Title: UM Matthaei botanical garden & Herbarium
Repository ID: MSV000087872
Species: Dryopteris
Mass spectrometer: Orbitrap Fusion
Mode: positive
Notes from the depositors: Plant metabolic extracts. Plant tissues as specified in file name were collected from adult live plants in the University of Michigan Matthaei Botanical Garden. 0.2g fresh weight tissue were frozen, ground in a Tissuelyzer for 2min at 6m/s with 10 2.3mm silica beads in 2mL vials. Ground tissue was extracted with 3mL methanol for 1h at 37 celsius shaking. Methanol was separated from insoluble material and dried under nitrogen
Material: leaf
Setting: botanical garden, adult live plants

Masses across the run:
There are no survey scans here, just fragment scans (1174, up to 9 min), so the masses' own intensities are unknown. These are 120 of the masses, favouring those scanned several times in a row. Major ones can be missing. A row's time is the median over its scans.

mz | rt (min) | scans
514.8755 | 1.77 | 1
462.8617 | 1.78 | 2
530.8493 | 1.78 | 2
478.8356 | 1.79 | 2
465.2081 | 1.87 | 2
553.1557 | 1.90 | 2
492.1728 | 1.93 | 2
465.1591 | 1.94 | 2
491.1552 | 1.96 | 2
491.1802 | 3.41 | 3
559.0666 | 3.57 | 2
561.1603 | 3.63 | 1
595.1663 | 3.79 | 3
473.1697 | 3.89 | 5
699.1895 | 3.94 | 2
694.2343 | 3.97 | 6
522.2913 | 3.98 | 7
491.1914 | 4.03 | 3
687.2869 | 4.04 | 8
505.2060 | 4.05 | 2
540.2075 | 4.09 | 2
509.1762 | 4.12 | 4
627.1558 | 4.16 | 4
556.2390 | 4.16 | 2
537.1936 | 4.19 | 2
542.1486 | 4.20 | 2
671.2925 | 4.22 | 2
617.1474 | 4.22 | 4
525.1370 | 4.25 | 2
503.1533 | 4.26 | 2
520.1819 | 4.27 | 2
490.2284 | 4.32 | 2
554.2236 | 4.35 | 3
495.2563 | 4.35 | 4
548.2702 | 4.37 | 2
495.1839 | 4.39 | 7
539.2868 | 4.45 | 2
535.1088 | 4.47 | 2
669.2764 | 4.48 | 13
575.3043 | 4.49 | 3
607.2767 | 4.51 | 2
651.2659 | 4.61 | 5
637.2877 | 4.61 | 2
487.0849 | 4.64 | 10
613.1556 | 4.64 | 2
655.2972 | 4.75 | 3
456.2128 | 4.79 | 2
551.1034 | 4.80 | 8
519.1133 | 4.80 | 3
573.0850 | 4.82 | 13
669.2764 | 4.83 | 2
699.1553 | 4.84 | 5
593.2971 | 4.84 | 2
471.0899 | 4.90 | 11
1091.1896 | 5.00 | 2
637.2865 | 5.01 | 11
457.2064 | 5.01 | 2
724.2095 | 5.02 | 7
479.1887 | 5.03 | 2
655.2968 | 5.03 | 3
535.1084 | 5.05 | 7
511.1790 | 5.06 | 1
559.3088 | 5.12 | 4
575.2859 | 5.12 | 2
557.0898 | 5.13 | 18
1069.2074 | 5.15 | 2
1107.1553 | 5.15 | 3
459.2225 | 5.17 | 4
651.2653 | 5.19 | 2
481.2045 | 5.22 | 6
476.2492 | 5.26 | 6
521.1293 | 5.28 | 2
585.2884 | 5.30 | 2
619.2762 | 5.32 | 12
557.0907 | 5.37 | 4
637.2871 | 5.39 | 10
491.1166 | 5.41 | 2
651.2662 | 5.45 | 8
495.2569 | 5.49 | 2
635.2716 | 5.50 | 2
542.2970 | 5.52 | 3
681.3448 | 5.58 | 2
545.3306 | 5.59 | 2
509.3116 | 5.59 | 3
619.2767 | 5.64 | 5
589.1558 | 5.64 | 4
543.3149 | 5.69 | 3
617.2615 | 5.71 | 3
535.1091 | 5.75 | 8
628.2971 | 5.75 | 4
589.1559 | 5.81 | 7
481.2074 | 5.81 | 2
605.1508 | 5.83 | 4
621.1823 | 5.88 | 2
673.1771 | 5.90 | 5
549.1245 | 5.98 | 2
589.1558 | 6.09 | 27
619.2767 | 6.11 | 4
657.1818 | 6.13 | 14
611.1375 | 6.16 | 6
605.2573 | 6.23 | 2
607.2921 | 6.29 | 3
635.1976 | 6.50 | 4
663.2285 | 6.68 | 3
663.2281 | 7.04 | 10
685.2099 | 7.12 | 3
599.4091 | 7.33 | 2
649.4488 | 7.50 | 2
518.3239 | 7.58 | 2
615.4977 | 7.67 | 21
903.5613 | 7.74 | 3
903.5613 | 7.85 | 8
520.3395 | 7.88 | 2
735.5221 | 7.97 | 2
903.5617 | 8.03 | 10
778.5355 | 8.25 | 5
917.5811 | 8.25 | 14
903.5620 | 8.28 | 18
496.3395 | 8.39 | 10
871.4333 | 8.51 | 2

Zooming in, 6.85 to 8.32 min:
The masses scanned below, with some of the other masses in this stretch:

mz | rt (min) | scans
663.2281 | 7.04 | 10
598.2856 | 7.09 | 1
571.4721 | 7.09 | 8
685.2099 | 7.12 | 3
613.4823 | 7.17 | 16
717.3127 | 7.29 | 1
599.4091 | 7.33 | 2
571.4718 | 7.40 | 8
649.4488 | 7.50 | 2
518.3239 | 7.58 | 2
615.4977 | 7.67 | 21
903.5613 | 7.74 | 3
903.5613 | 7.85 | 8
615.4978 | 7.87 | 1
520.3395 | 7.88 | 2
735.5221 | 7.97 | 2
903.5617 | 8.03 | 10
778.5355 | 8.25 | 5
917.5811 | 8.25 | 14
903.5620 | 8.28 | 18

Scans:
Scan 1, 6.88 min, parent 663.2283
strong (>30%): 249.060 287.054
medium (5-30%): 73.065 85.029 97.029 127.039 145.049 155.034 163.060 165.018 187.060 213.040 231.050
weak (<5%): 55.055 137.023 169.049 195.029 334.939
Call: Composition C32H39O15+; not identified further. Estimated probability 0.96.

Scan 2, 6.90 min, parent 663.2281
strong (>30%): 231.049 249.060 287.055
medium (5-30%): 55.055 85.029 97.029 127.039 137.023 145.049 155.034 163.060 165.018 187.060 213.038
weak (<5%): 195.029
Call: Composition C32H39O15+; not identified further. Estimated probability 0.96.

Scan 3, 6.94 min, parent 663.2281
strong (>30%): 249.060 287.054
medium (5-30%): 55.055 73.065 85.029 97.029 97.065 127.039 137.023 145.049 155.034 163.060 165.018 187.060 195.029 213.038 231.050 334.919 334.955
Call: Composition C32H39O15+; not identified further. Estimated probability 0.96.

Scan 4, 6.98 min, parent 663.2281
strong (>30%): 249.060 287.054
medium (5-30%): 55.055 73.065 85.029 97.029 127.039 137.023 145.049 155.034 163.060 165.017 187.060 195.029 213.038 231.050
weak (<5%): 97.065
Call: Composition C32H39O15+; not identified further. Estimated probability 0.96.

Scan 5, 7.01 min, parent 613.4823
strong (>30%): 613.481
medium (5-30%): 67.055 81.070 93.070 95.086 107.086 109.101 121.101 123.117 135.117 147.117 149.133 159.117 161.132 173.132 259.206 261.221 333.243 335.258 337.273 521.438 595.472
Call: Composition C39H65O5+; not identified further. Estimated probability 1.00.

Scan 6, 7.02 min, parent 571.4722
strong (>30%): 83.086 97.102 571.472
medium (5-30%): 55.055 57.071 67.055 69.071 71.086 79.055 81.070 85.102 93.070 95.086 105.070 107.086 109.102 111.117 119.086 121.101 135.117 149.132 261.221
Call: Composition C37H63O4+; not identified further. Estimated probability 0.99. Class: Glycerolipids.

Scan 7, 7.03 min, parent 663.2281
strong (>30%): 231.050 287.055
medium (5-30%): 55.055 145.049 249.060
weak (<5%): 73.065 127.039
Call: Composition C32H39O15+; not identified further. Estimated probability 0.97.

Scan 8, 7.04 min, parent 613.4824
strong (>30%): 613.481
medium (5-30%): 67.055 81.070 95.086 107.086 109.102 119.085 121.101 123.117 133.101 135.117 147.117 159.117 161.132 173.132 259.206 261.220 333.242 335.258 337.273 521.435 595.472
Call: Composition C39H65O5+; not identified further. Estimated probability 1.00.

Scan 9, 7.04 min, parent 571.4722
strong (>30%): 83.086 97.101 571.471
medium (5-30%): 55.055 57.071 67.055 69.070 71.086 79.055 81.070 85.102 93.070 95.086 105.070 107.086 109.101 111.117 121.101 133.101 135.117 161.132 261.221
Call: Composition C37H63O4+; not identified further. Estimated probability 0.99.

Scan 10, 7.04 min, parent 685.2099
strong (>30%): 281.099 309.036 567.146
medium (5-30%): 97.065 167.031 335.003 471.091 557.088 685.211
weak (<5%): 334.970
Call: Likely formula C32H38O15 ([M+Na]+, ion C32H38NaO15+). Estimated probability 0.92.

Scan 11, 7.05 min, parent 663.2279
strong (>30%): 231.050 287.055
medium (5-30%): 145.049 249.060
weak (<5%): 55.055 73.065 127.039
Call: Appears at about the same time as scan 10, and the two masses fit one molecule, C32H38O15, as [M+Na]+ there and [M+H]+ here. That would make the ion C32H39O15+.

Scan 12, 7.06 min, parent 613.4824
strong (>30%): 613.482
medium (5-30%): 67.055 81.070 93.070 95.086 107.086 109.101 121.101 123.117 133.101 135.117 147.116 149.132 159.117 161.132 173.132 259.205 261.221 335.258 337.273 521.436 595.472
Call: Composition C39H65O5+; not identified further. Estimated probability 1.00. Class: Glycerolipids.

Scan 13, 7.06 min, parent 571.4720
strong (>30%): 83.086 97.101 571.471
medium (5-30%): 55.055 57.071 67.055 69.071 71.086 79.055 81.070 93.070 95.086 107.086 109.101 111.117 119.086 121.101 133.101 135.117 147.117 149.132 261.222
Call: Composition C37H63O4+; not identified further. Estimated probability 0.99.

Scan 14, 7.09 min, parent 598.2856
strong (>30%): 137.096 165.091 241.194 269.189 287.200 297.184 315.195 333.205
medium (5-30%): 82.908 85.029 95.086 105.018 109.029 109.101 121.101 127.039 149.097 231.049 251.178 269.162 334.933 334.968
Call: Likely formula C29H40O12 ([M+NH4]+, ion C29H44NO12+). Estimated probability 0.95.

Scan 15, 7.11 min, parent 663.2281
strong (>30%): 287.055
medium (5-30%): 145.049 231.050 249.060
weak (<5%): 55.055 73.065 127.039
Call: Elutes with scan 10, and the two masses fit one molecule, C32H38O15, as [M+Na]+ there and [M+H]+ here. So this ion is probably C32H39O15+.

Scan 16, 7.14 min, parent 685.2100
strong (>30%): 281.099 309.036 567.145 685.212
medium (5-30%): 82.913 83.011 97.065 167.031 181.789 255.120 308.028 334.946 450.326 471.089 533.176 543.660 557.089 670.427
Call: Likely formula C32H38O15 ([M+Na]+, ion C32H38NaO15+). Estimated probability 0.90.

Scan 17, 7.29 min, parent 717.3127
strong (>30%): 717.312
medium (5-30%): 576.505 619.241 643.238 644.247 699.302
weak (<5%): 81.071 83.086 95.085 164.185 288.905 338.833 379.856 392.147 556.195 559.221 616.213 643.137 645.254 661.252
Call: Mass differences fit H2O to 699.302, C4H8 to 661.252. By mass alone: 95.085 C7H11+, 83.086 C6H11+, 81.071 C6H9+.

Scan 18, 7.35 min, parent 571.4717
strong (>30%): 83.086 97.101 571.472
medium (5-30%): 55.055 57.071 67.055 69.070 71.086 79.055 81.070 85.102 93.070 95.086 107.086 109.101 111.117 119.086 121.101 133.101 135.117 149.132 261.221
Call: Best ion formula, uncertain: C37H63O4+.

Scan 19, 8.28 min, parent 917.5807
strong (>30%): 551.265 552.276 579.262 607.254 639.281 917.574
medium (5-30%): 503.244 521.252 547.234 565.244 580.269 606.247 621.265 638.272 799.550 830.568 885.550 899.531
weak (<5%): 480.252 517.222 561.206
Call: Best ion formula, uncertain: C56H77N4O7+. Estimated probability 0.54.
Possible structures for C56H76N4O7 [M+H]+ (probability): 0.27 C=Cc1c(C)c2cc3nc(c4c5nc(cc6[nH]c(cc1[nH]2)c(C)c6CC)C(C)=C5C(=O)OC4(OC)C(=O)OC)C(CCC(=O)OCC=C(C)CCCC(C)CCCC(C)CCCC(C)C)C3C | 0.04 C=Cc1c2[nH]c(c1C)C=C1N=C(C(=C(O)C(=O)OC)C3=NC(=CC4=NC(=C2)C(C)=C4CC)C(C)=C3C(=O)OC)C(CCC(=O)OCC=C(C)CCCC(C)CCCC(C)CCCC(C)C)C1C | 0.69 not listed

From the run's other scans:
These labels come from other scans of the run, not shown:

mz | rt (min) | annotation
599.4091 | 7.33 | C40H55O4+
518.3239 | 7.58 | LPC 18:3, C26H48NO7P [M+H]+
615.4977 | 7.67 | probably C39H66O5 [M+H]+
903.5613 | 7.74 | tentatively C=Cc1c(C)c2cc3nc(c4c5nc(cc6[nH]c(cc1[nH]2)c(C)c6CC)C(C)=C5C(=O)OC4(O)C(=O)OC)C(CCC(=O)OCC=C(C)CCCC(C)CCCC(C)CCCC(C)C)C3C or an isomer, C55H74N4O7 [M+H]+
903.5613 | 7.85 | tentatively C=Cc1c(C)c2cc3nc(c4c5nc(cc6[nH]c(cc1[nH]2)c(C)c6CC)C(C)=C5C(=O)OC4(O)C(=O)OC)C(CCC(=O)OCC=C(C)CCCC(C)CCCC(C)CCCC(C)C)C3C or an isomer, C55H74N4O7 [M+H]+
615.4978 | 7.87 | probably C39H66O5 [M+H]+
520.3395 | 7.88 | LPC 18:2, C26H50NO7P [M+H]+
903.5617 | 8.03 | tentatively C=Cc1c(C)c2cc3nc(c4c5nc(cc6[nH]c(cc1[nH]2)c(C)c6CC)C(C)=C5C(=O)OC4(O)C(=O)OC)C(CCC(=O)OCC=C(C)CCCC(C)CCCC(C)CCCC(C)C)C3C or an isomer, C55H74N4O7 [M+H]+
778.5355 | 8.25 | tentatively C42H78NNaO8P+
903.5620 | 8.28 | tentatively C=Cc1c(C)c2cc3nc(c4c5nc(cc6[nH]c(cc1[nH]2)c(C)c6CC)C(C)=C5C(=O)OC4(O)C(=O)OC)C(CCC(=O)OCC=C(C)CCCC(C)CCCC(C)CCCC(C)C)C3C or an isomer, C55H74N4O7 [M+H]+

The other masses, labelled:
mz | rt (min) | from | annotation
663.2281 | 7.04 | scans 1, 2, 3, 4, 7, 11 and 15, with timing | probably [M+H]+ of the molecule that gives 685.2099 (C32H38O15)
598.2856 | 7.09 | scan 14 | probably C29H40O12 [M+NH4]+
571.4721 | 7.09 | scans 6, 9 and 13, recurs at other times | C37H63O4+ (perhaps background, or a peak's tail)
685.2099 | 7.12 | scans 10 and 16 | probably C32H38O15 [M+Na]+
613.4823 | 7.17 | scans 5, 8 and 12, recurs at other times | C39H65O5+ (perhaps background, or a peak's tail)
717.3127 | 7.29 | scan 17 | unassigned
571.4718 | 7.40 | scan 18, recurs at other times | tentatively C37H63O4+ (perhaps background, or a peak's tail)
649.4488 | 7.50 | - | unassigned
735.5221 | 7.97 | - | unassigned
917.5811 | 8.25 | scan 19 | tentatively C56H77N4O7+

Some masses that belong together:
- At 7.12 min, 2 masses probably come from one molecule, C32H38O15: 685.2099 [M+Na]+ and 663.2281 [M+H]+.